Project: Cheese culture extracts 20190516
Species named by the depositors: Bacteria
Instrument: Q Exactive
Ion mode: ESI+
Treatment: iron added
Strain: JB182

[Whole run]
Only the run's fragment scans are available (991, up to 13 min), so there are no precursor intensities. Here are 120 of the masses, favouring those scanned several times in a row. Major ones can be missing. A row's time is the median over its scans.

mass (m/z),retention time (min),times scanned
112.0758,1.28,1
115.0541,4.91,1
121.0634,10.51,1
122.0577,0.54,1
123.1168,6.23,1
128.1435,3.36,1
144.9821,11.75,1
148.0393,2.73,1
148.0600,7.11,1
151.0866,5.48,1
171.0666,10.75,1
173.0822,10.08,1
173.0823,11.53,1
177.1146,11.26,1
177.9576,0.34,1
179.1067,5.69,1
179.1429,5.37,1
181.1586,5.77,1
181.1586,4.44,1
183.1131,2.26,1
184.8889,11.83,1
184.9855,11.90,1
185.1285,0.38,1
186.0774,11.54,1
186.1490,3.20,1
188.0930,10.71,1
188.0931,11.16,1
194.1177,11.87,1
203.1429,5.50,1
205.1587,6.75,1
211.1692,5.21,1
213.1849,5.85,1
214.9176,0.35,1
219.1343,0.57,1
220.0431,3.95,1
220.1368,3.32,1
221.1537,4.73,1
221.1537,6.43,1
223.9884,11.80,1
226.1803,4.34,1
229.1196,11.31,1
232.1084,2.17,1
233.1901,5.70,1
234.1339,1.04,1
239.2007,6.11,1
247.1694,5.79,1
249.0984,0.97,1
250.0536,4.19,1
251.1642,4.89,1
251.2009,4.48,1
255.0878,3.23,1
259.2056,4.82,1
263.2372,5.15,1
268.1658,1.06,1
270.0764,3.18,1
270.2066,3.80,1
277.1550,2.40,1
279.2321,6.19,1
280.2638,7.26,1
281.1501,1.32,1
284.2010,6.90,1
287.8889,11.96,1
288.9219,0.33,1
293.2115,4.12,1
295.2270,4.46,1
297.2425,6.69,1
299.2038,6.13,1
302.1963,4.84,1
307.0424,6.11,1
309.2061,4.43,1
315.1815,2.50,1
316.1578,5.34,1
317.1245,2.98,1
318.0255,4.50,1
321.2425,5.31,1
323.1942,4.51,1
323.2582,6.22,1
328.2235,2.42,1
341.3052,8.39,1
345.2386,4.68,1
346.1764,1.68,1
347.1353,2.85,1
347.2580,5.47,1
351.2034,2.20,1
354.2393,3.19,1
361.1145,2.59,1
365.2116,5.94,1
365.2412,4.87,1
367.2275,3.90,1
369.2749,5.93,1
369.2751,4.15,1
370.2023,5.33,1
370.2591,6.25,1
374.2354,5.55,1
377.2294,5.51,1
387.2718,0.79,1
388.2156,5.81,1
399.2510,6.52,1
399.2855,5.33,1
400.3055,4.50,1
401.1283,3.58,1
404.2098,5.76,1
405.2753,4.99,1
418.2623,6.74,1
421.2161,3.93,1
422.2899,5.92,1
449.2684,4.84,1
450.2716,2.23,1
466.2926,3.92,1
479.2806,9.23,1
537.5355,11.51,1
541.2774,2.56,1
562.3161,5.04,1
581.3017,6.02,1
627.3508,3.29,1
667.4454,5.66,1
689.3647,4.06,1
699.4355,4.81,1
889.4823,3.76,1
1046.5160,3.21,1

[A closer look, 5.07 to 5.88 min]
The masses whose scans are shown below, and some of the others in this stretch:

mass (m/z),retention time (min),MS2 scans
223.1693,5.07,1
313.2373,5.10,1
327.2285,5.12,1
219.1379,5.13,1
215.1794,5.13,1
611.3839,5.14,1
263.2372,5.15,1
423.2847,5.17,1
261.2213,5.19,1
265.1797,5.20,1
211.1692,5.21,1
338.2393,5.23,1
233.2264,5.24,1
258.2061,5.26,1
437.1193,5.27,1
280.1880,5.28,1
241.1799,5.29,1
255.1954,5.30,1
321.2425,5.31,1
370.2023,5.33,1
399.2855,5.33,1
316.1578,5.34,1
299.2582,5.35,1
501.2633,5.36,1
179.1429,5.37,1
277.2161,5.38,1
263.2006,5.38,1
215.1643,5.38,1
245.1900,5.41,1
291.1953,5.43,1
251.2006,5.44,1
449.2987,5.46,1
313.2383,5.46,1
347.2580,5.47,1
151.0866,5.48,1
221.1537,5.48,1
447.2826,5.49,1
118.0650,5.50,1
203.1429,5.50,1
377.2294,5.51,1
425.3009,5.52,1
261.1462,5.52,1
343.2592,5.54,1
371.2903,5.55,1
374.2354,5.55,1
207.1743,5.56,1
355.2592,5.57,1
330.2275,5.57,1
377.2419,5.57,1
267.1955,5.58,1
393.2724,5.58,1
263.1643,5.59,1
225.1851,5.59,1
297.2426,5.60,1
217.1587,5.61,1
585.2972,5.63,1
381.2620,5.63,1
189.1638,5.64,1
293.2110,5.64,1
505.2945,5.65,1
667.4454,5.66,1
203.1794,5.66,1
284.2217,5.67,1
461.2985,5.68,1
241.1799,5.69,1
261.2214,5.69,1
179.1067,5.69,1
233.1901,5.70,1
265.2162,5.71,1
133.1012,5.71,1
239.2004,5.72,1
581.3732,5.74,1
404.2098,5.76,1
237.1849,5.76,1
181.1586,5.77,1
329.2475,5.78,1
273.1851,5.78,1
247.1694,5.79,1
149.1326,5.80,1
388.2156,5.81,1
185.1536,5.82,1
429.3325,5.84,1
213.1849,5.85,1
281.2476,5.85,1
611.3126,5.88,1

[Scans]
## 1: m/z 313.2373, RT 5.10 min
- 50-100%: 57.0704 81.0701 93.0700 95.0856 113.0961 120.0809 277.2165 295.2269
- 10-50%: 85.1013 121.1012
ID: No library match. No confident formula. Mass differences fit H2O to 295.2269, 2 H2O to 277.2165. Fragments with one fitting formula: 121.1012 C9H13+, 120.0809 C8H10N+, 113.0961 C7H13O+, 95.0856 C7H11+, 93.0700 C7H9+, 85.1013 C6H13+, 81.0701 C6H9+, 57.0704 C4H9+.

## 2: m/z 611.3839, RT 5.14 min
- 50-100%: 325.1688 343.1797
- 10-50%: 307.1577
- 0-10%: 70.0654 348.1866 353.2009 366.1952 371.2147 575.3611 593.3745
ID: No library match. Tentative formulas, best first: C31H55N4O6S+ 0.44.

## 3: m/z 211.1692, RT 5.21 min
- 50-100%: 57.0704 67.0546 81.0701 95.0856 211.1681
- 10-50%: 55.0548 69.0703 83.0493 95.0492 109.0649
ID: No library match. No confident formula. Fragments with one fitting formula: 109.0649 C7H9O+, 95.0856 C7H11+, 95.0492 C6H7O+, 83.0493 C5H7O+, 81.0701 C6H9+, 69.0703 C5H9+, 67.0546 C5H7+, 57.0704 C4H9+, 55.0548 C4H7+.

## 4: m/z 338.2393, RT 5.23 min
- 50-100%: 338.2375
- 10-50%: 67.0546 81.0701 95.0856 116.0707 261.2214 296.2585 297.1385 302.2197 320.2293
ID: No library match. No confident formula. Mass differences fit H2O to 320.2293. Fragments with one fitting formula: 116.0707 C5H10NO2+, 95.0856 C7H11+, 81.0701 C6H9+, 67.0546 C5H7+.

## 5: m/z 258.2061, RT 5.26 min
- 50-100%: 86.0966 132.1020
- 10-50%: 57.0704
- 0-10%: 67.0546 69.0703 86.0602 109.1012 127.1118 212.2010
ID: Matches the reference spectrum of Leu-C8:0. Formula C14H27NO3, ion [M+H]+, structure CCCCCCCC(=O)NC(CC(C)C)C(=O)O. Regioisomers cannot be ruled out by MS2.
Fragment ions:
- 212.2010 = C13H26NO+ (loss of CH2O2)
- 132.1020 = C6H14NO2+
- 127.1118 = C8H15O+
- 109.1012 = C8H13+
- 86.0966 = C5H12N+
- 69.0703 = C5H9+
- 67.0546 = C5H7+
- 57.0704 = C4H9+

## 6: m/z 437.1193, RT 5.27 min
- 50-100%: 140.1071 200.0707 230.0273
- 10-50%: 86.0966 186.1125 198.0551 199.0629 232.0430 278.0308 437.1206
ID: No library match. Tentative formulas, best first: C19H21N2O10+ 0.80; C20H25N2O5S2+ 0.19. Top candidate: [M+H]+ of C19H20N2O10. If C19H21N2O10+: peaks explained: 278.0308 C12H8NO7+, 200.0707 C12H10NO2+, 198.0551 C12H8NO2+, 186.1125 C9H16NO3+, 140.1071 C8H14NO+, 86.0966 C5H12N+.

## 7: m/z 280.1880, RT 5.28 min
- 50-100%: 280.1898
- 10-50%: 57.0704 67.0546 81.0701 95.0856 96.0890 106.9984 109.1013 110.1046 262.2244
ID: Appears at about the same time as scan 5, and together they fit one molecule, C14H27NO3, as [M+H]+ there and [M+Na]+ here. From this scan alone: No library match. Tentative formulas, best first: C12H30N3S2+ 0.21. Fragments with one fitting formula: 109.1013 C8H13+, 95.0856 C7H11+, 81.0701 C6H9+, 67.0546 C5H7+, 57.0704 C4H9+.

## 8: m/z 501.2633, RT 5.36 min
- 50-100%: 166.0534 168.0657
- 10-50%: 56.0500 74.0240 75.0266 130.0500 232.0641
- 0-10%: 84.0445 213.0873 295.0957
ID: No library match. Tentative formulas, best first: C24H41N2O7S+ 0.26. Fragments with one fitting formula: 168.0657 C8H10NO3+, 130.0500 C5H8NO3+, 84.0445 C4H6NO+, 74.0240 C2H4NO2+, 56.0500 C3H6N+.

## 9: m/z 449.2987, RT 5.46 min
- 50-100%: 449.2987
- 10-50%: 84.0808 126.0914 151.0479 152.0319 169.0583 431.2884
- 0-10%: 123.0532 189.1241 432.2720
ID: C23H42N2NaO5+; most likely C23H42N2O5 as [M+Na]+. No structure assigned. (p = 0.86). Likely class: Carboxylic acids and derivatives. Another ion of the same compound would help confirm this.
Fragment ions:
- 449.2987 = C23H42N2NaO5+ (precursor)
- 432.2720 = C23H39NNaO5+ (loss of NH3)
- 431.2884 = C23H40N2NaO4+ (loss of H2O)
- 189.1241 = C8H17N2O3+
- 169.0583 = C5H10N2NaO3+
- 152.0319 = C5H7NNaO3+
- 151.0479 = C5H8N2NaO2+
- 126.0914 = C7H12NO+
- 123.0532 = C4H8N2NaO+
- 84.0808 = C5H10N+

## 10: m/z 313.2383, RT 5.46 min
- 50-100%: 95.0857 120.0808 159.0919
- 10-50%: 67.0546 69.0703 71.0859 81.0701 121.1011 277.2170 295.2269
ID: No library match. No confident formula. Mass differences fit H2O to 295.2269, 2 H2O to 277.2170. Fragments with one fitting formula: 159.0919 C10H11N2+, 121.1011 C9H13+, 120.0808 C8H10N+, 95.0857 C7H11+, 81.0701 C6H9+, 71.0859 C5H11+, 69.0703 C5H9+, 67.0546 C5H7+.

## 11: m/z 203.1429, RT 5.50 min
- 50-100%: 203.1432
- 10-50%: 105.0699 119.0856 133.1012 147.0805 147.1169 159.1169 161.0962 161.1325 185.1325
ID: Ion formula C14H19O+; adduct and structure open. (p = 1.00).
Fragment ions:
- 203.1432 = C14H19O+ (precursor)
- 185.1325 = C14H17+ (loss of H2O)
- 161.1325 = C12H17+ (loss of C2H2O)
- 161.0962 = C11H13O+ (loss of C3H6)
- 159.1169 = C12H15+ (loss of C2H4O)
- 147.1169 = C11H15+ (loss of C3H4O)
- 147.0805 = C10H11O+ (loss of C4H8)
- 133.1012 = C10H13+ (loss of C4H6O)
- 119.0856 = C9H11+ (loss of C5H8O)
- 105.0699 = C8H9+ (loss of C6H10O)

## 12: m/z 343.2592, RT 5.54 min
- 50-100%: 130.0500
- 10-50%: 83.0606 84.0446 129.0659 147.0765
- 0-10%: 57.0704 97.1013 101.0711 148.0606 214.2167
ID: C18H35N2O4+; most likely C18H34N2O4 as [M+H]+. No structure assigned. (p = 0.97). Likely class: Carboxylic acids and derivatives.
Fragment ions:
- 214.2167 = C13H28NO+
- 148.0606 = C5H10NO4+
- 147.0765 = C5H11N2O3+
- 130.0500 = C5H8NO3+
- 129.0659 = C5H9N2O2+
- 101.0711 = C4H9N2O+
- 97.1013 = C7H13+
- 84.0446 = C4H6NO+
- 83.0606 = C4H7N2+
- 57.0704 = C4H9+

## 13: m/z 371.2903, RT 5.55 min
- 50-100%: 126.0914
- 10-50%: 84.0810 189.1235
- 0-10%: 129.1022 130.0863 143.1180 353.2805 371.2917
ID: C20H39N2O4+; most likely C20H38N2O4 as [M+H]+. No structure assigned. (p = 0.99).
Chance of each structure for C20H38N2O4 [M+H]+:
- 2-acetamido-6-(dodecanoylamino)hexanoic acid, CCCCCCCCCCCC(=O)NCCCCC(NC(C)=O)C(=O)O 35%
- CCCCCCCCCCCC(=O)NC(CCCCNC(C)=O)C(=O)O (in silico) 15%
- something else 50%
Fragment ions:
- 371.2917 = C20H39N2O4+ (precursor)
- 189.1235 = C8H17N2O3+
- 143.1180 = C7H15N2O+
- 126.0914 = C7H12NO+
- 84.0810 = C5H10N+

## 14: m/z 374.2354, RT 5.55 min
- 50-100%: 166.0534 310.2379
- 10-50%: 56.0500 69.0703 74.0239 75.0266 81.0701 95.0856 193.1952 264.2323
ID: C19H36NO4S+ fits the precursor's mass; [M+H]+ of C19H35NO4S. Structure not assigned.
Fragment ions:
- 310.2379 = C18H32NO3+ (loss of CH4OS)
- 264.2323 = C17H30NO+
- 193.1952 = C14H25+
- 166.0534 = C5H12NO3S+
- 95.0856 = C7H11+
- 81.0701 = C6H9+
- 74.0239 = C2H4NO2+
- 69.0703 = C5H9+
- 56.0500 = C3H6N+

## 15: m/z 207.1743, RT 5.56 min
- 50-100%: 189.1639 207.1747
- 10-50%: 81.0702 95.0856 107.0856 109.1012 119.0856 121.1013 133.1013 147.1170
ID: Ion formula C14H23O+; adduct and structure open. (p = 1.00).
Fragment ions:
- 207.1747 = C14H23O+ (precursor)
- 189.1639 = C14H21+ (loss of H2O)
- 147.1170 = C11H15+ (loss of C3H8O)
- 133.1013 = C10H13+ (loss of C4H10O)
- 121.1013 = C9H13+ (loss of C5H10O)
- 119.0856 = C9H11+ (loss of C5H12O)
- 109.1012 = C8H13+ (loss of C6H10O)
- 107.0856 = C8H11+
- 95.0856 = C7H11+
- 81.0702 = C6H9+

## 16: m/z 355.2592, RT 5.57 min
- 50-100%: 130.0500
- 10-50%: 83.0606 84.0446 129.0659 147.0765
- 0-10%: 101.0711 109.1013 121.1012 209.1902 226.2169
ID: C19H35N2O4+; most likely C19H34N2O4 as [M+H]+. No structure assigned. (p = 0.97). Likely class: Carboxylic acids and derivatives.
Fragment ions:
- 226.2169 = C14H28NO+
- 209.1902 = C14H25O+
- 147.0765 = C5H11N2O3+
- 130.0500 = C5H8NO3+
- 129.0659 = C5H9N2O2+
- 121.1012 = C9H13+
- 109.1013 = C8H13+
- 101.0711 = C4H9N2O+
- 84.0446 = C4H6NO+
- 83.0606 = C4H7N2+

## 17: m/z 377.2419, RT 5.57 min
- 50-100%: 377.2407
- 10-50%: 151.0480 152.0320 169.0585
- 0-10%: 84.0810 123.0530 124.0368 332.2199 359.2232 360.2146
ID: Comes out with scan 16, and the two masses fit one molecule, C19H34N2O4, as [M+H]+ there and [M+Na]+ here. A weak lead: FA 14:1 amide of glutamine, C19H34N2O4, [M+Na]+. (p = 0.57).
Fragment ions:
- 377.2407 = C19H34N2NaO4+ (precursor)
- 360.2146 = C19H31NNaO4+ (loss of NH3)
- 332.2199 = C18H31NNaO3+ (loss of CH3NO)
- 169.0585 = C5H10N2NaO3+
- 152.0320 = C5H7NNaO3+
- 151.0480 = C5H8N2NaO2+
- 124.0368 = C4H7NNaO2+
- 123.0530 = C4H8N2NaO+
- 84.0810 = C5H10N+

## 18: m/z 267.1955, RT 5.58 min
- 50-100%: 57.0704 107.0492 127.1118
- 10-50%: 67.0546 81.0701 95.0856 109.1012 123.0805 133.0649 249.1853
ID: Ion formula C16H27O3+; adduct and structure open. (p = 1.00).
Fragment ions:
- 249.1853 = C16H25O2+ (loss of H2O)
- 133.0649 = C9H9O+
- 127.1118 = C8H15O+
- 123.0805 = C8H11O+
- 109.1012 = C8H13+
- 107.0492 = C7H7O+
- 95.0856 = C7H11+
- 81.0701 = C6H9+
- 67.0546 = C5H7+
- 57.0704 = C4H9+

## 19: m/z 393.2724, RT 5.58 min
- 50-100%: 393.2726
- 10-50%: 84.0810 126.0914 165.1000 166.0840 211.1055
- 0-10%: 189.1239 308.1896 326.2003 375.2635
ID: Elutes with scan 13, and together they fit one molecule, C20H38N2O4, as [M+H]+ there and [M+Na]+ here. That would make the ion C20H38N2NaO4+.
Chance of each structure for C20H38N2O4 [M+Na]+:
- CCCCCCCCCCCC(=O)NC(CCCCNC(C)=O)C(=O)O (in silico) 21%
- something else 79%
Fragment ions:
- 393.2726 = C20H38N2NaO4+ (precursor)
- 211.1055 = C8H16N2NaO3+
- 189.1239 = C8H17N2O3+
- 166.0840 = C7H13NNaO2+
- 165.1000 = C7H14N2NaO+
- 126.0914 = C7H12NO+
- 84.0810 = C5H10N+

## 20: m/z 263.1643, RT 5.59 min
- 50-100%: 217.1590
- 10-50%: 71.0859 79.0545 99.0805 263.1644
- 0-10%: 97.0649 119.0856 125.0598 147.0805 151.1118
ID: Ion formula C16H23O3+; adduct and structure open. (p = 0.99).
Fragment ions:
- 263.1644 = C16H23O3+ (precursor)
- 217.1590 = C15H21O+ (loss of CH2O2)
- 151.1118 = C10H15O+
- 147.0805 = C10H11O+
- 125.0598 = C7H9O2+
- 119.0856 = C9H11+
- 99.0805 = C6H11O+
- 97.0649 = C6H9O+
- 79.0545 = C6H7+
- 71.0859 = C5H11+

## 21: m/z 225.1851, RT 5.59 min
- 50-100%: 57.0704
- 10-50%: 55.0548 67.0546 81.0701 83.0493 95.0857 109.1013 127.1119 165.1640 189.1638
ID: Ion formula C14H25O2+; adduct and structure open. (p = 1.00).
Fragment ions:
- 189.1638 = C14H21+ (loss of 2 H2O)
- 165.1640 = C12H21+ (loss of C2H4O2)
- 127.1119 = C8H15O+ (loss of C6H10O)
- 109.1013 = C8H13+
- 95.0857 = C7H11+
- 83.0493 = C5H7O+
- 81.0701 = C6H9+
- 67.0546 = C5H7+
- 57.0704 = C4H9+
- 55.0548 = C4H7+

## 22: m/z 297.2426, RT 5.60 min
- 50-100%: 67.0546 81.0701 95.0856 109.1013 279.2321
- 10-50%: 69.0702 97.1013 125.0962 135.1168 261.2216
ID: A weak lead: FA 18:1;O2, C18H34O4, [M+H-H2O]+. (p = 0.55).
Fragment ions:
- 279.2321 = C18H31O2+ (loss of H2O)
- 261.2216 = C18H29O+ (loss of 2 H2O)
- 135.1168 = C10H15+
- 125.0962 = C8H13O+
- 109.1013 = C8H13+
- 97.1013 = C7H13+
- 95.0856 = C7H11+
- 81.0701 = C6H9+
- 69.0702 = C5H9+
- 67.0546 = C5H7+

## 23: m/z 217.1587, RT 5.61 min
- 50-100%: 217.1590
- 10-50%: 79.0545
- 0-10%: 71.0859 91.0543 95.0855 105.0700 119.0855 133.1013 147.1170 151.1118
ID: Ion formula C15H21O+; adduct and structure open. (p = 1.00).
Fragment ions:
- 217.1590 = C15H21O+ (precursor)
- 151.1118 = C10H15O+ (loss of C5H6)
- 147.1170 = C11H15+ (loss of C4H6O)
- 133.1013 = C10H13+ (loss of C5H8O)
- 119.0855 = C9H11+ (loss of C6H10O)
- 105.0700 = C8H9+
- 95.0855 = C7H11+
- 91.0543 = C7H7+
- 79.0545 = C6H7+
- 71.0859 = C5H11+

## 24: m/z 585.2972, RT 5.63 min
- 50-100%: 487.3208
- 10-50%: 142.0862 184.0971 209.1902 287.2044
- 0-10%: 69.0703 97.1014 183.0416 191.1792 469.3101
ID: C25H50N2O9PS+; most likely C25H49N2O9PS as [M+H]+. No structure assigned. (p = 0.91).
Chance of each structure for C25H49N2O9PS [M+H]+:
- CCCCCCCCCCCC(O)CC(=O)SCCNC(=O)CCNC(=O)C(O)C(C)(C)COP(=O)(O)O 15%
- CC(C)(COP(=O)(O)O)C(O)C(=O)NCCC(=O)NCCSC(=O)CCCCCCCCCCCCCO (in silico) 11%
- something else 74%
Fragment ions:
- 487.3208 = C25H47N2O5S+ (loss of H3PO4)
- 469.3101 = C23H50O5PS+
- 287.2044 = C16H31O2S+
- 209.1902 = C14H25O+
- 191.1792 = C14H23+
- 184.0971 = C9H14NO3+
- 183.0416 = C5H12O5P+
- 142.0862 = C7H12NO2+
- 97.1014 = C7H13+
- 69.0703 = C5H9+

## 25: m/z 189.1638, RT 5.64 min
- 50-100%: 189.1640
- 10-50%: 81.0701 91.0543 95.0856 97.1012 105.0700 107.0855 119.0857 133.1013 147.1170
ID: Ion formula C14H21+; adduct and structure open. (p = 1.00).
Fragment ions:
- 189.1640 = C14H21+ (precursor)
- 147.1170 = C11H15+ (loss of C3H6)
- 133.1013 = C10H13+ (loss of C4H8)
- 119.0857 = C9H11+ (loss of C5H10)
- 107.0855 = C8H11+ (loss of C6H10)
- 105.0700 = C8H9+ (loss of C6H12)
- 97.1012 = C7H13+ (loss of C7H8)
- 95.0856 = C7H11+ (loss of C7H10)
- 91.0543 = C7H7+ (loss of C7H14)
- 81.0701 = C6H9+

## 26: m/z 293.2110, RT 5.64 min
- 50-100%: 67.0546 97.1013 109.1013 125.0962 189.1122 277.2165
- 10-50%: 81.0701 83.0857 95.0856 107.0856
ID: Ion formula C18H29O3+; adduct and structure open. A better scan would help confirm this. (p = 0.91).
Fragment ions:
- 125.0962 = C8H13O+
- 109.1013 = C8H13+
- 107.0856 = C8H11+
- 97.1013 = C7H13+
- 95.0856 = C7H11+
- 83.0857 = C6H11+
- 81.0701 = C6H9+
- 67.0546 = C5H7+

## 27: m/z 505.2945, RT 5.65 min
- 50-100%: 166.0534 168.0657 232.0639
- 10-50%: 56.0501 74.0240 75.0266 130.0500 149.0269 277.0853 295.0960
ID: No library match. Tentative formulas, best first: C24H45N2O7S+ 0.47. Fragments with one fitting formula: 168.0657 C8H10NO3+, 130.0500 C5H8NO3+, 74.0240 C2H4NO2+, 56.0501 C3H6N+.

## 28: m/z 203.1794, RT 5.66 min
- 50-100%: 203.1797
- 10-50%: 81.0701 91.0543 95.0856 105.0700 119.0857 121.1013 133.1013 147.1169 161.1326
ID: Ion formula C15H23+; adduct and structure open. (p = 1.00).
Fragment ions:
- 203.1797 = C15H23+ (precursor)
- 161.1326 = C12H17+ (loss of C3H6)
- 147.1169 = C11H15+ (loss of C4H8)
- 133.1013 = C10H13+ (loss of C5H10)
- 121.1013 = C9H13+ (loss of C6H10)
- 119.0857 = C9H11+ (loss of C6H12)
- 105.0700 = C8H9+ (loss of C7H14)
- 95.0856 = C7H11+
- 91.0543 = C7H7+
- 81.0701 = C6H9+

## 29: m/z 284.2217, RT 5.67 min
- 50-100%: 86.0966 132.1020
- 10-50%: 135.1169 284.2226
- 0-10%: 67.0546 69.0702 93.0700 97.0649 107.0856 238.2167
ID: C16H30NO3+; most likely C16H29NO3 as [M+H]+. No structure assigned. (p = 0.73). Likely class: Carboxylic acids and derivatives.
Fragment ions:
- 284.2226 = C16H30NO3+ (precursor)
- 238.2167 = C15H28NO+ (loss of CH2O2)
- 135.1169 = C10H15+
- 132.1020 = C6H14NO2+
- 107.0856 = C8H11+
- 93.0700 = C7H9+
- 86.0966 = C5H12N+
- 69.0702 = C5H9+

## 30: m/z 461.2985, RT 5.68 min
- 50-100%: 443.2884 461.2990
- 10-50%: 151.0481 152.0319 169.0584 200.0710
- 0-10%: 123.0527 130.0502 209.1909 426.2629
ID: C24H42N2NaO5+; most likely C24H42N2O5 as [M+Na]+. No structure assigned. (p = 0.95). Likely class: Carboxylic acids and derivatives.
Fragment ions:
- 461.2990 = C24H42N2NaO5+ (precursor)
- 443.2884 = C24H40N2NaO4+ (loss of H2O)
- 209.1909 = C14H25O+
- 200.0710 = C12H10NO2+
- 169.0584 = C5H10N2NaO3+
- 152.0319 = C5H7NNaO3+
- 151.0481 = C5H8N2NaO2+
- 130.0502 = C5H8NO3+
- 123.0527 = C4H8N2NaO+

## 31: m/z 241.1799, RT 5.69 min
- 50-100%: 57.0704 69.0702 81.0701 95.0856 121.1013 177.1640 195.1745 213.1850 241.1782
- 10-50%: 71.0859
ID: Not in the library, but it fragments like FA 14:1 offset by +13.9793 = +O -H2. That gives C14H24O3 ([M+H]+). The link is tentative.
Fragment ions:
- 241.1782 = C14H25O3+ (precursor)
- 121.1013 = C9H13+
- 95.0856 = C7H11+
- 81.0701 = C6H9+
- 71.0859 = C5H11+
- 69.0702 = C5H9+
- 57.0704 = C4H9+

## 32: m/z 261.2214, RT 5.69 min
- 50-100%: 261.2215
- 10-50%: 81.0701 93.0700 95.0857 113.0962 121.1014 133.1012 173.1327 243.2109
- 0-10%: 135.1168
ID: Ion formula C18H29O+; adduct and structure open. (p = 1.00). Likely class: Fatty Acyls.
Fragment ions:
- 261.2215 = C18H29O+ (precursor)
- 243.2109 = C18H27+ (loss of H2O)
- 173.1327 = C13H17+ (loss of C5H12O)
- 135.1168 = C10H15+
- 133.1012 = C10H13+
- 121.1014 = C9H13+
- 113.0962 = C7H13O+
- 95.0857 = C7H11+
- 93.0700 = C7H9+
- 81.0701 = C6H9+

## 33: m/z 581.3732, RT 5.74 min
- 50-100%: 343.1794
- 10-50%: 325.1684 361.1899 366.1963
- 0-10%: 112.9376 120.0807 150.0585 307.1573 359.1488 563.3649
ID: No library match. Tentative formulas, best first: C30H53N4O5S+ 0.22.

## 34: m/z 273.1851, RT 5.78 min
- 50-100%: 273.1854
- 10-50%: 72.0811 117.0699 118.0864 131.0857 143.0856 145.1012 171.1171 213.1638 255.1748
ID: A weak lead: FA 18:5;O, C18H26O3, [M+H-H2O]+. (p = 0.50).
Fragment ions:
- 273.1854 = C18H25O2+ (precursor)
- 255.1748 = C18H23O+ (loss of H2O)
- 213.1638 = C16H21+ (loss of C2H4O2)
- 171.1171 = C13H15+
- 145.1012 = C11H13+
- 143.0856 = C11H11+
- 131.0857 = C10H11+
- 117.0699 = C9H9+

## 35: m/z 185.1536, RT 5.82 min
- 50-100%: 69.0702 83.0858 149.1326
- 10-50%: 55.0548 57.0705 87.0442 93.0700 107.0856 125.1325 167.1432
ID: Likely delta-Undecalactone, CCCCCCC1CCCC(=O)O1 or a close isomer (C11H20O2, [M+H]+). (p = 0.78).
Chance of each structure:
- delta-Undecalactone, CCCCCCC1CCCC(=O)O1 as [M+H]+ 17%
- 11-hydroxyundecanoic acid, O=C(O)CCCCCCCCCCO as [M+H-H2O]+ 6%
- CCCCCCC1(C)CCC(=O)O1 as [M+H]+ 4%
- something else 73%
Fragment ions:
- 167.1432 = C11H19O+ (loss of H2O)
- 149.1326 = C11H17+ (loss of 2 H2O)
- 125.1325 = C9H17+ (loss of C2H4O2)
- 107.0856 = C8H11+
- 93.0700 = C7H9+
- 87.0442 = C4H7O2+ (loss of C7H14)
- 83.0858 = C6H11+
- 69.0702 = C5H9+
- 57.0705 = C4H9+
- 55.0548 = C4H7+

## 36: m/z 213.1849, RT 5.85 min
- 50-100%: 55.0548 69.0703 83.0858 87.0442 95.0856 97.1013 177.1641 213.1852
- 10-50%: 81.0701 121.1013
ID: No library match. No confident formula. Mass differences fit 2 H2O to 177.1641. Fragments with one fitting formula: 97.1013 C7H13+, 95.0856 C7H11+, 87.0442 C4H7O2+, 83.0858 C6H11+, 81.0701 C6H9+, 69.0703 C5H9+, 55.0548 C4H7+.

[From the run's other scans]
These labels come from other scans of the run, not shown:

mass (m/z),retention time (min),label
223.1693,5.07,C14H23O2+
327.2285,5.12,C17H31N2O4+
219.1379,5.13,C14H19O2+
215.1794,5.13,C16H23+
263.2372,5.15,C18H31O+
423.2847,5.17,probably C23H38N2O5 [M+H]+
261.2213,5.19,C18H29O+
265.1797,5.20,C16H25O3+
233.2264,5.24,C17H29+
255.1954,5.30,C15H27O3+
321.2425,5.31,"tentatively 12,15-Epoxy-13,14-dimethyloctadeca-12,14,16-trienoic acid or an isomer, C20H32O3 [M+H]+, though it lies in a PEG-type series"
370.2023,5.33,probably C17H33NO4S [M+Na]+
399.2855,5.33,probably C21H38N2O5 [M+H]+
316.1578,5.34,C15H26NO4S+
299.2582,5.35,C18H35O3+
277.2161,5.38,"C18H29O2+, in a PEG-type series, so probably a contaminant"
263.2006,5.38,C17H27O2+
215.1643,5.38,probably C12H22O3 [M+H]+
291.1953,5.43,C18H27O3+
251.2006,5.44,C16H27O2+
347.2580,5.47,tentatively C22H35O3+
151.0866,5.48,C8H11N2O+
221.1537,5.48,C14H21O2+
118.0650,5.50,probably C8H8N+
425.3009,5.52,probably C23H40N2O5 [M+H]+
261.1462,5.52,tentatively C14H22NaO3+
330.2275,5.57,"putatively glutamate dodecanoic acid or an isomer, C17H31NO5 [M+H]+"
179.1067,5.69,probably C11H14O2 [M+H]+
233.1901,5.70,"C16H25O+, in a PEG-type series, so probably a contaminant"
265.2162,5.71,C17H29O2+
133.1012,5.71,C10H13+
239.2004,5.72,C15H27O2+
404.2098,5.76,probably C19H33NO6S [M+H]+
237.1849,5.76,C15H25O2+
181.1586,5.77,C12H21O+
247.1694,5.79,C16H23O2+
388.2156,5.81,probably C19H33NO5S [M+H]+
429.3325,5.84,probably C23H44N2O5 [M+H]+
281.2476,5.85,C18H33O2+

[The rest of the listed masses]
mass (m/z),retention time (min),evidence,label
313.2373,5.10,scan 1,unknown
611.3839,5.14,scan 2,unknown
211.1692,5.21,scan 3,unknown
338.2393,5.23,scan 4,unknown
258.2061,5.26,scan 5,"putatively Leu-C8:0 or an isomer, C14H27NO3 [M+H]+"
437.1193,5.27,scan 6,unknown
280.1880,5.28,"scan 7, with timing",probably [M+Na]+ of the molecule that gives 258.2061 (putatively Leu-C8:0 or an isomer)
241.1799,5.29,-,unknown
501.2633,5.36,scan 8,unknown
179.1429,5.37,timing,probably [M+H-2H2O]+ of the molecule that gives 215.1643 (C12H22O3)
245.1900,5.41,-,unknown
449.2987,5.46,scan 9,probably C23H42N2O5 [M+Na]+
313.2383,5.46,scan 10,unknown
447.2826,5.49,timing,probably [M+Na]+ of the molecule that gives 425.3009 (C23H40N2O5)
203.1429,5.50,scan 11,C14H19O+
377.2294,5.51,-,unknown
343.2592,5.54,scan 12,probably C18H34N2O4 [M+H]+
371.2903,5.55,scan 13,probably C20H38N2O4 [M+H]+
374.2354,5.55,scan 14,probably C19H35NO4S [M+H]+
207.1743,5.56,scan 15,C14H23O+
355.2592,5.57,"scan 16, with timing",probably [M+H]+ of the molecule that gives 377.2419 (tentatively FA 14:1 amide of glutamine)
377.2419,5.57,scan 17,"tentatively FA 14:1 amide of glutamine, C19H34N2O4 [M+Na]+"
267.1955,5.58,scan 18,C16H27O3+
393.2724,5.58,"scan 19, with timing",probably [M+Na]+ of the molecule that gives 371.2903 (C20H38N2O4)
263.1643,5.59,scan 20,C16H23O3+
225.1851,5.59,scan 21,C14H25O2+
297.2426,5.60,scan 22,"tentatively FA 18:1;O2, C18H34O4 [M+H-H2O]+"
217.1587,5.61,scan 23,C15H21O+
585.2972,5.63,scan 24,probably C25H49N2O9PS [M+H]+
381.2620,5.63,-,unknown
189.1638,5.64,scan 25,"C14H21+, in a PEG-type series, so probably a contaminant"
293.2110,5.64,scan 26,probably C18H29O3+
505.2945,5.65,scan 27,unknown
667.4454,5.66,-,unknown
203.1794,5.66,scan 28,C15H23+
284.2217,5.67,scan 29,probably C16H29NO3 [M+H]+
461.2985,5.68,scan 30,probably C24H42N2O5 [M+Na]+
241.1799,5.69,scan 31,probably C14H24O3 [M+H]+
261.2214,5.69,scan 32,C18H29O+
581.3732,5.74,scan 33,unknown
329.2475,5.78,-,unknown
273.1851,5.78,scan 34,"tentatively FA 18:5;O, C18H26O3 [M+H-H2O]+"
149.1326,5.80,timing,probably [M+H-2H2O]+ of the molecule that gives 185.1536 (likely delta-Undecalactone or an isomer)
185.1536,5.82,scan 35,"likely delta-Undecalactone or an isomer, C11H20O2 [M+H]+"
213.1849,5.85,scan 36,unknown
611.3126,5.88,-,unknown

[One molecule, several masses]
- At 5.26 min, 2 masses probably come from one molecule, putatively Leu-C8:0 or an isomer (C14H27NO3): 258.2061 [M+H]+ and 280.1880 [M+Na]+.
- At 5.38 min, 2 masses probably come from one molecule, C12H22O3: 215.1643 [M+H]+ and 179.1429 [M+H-2H2O]+.
- At 5.52 min, 2 masses probably come from one molecule, C23H40N2O5: 425.3009 [M+H]+ and 447.2826 [M+Na]+.
- At 5.55 min, 2 masses probably come from one molecule, C20H38N2O4: 371.2903 [M+H]+ and 393.2724 [M+Na]+.
- At 5.57 min, 2 masses probably come from one molecule, tentatively FA 14:1 amide of glutamine (C19H34N2O4): 377.2419 [M+Na]+ and 355.2592 [M+H]+.
- At 5.82 min, 2 masses probably come from one molecule, likely delta-Undecalactone or an isomer (C11H20O2): 185.1536 [M+H]+ and 149.1326 [M+H-2H2O]+.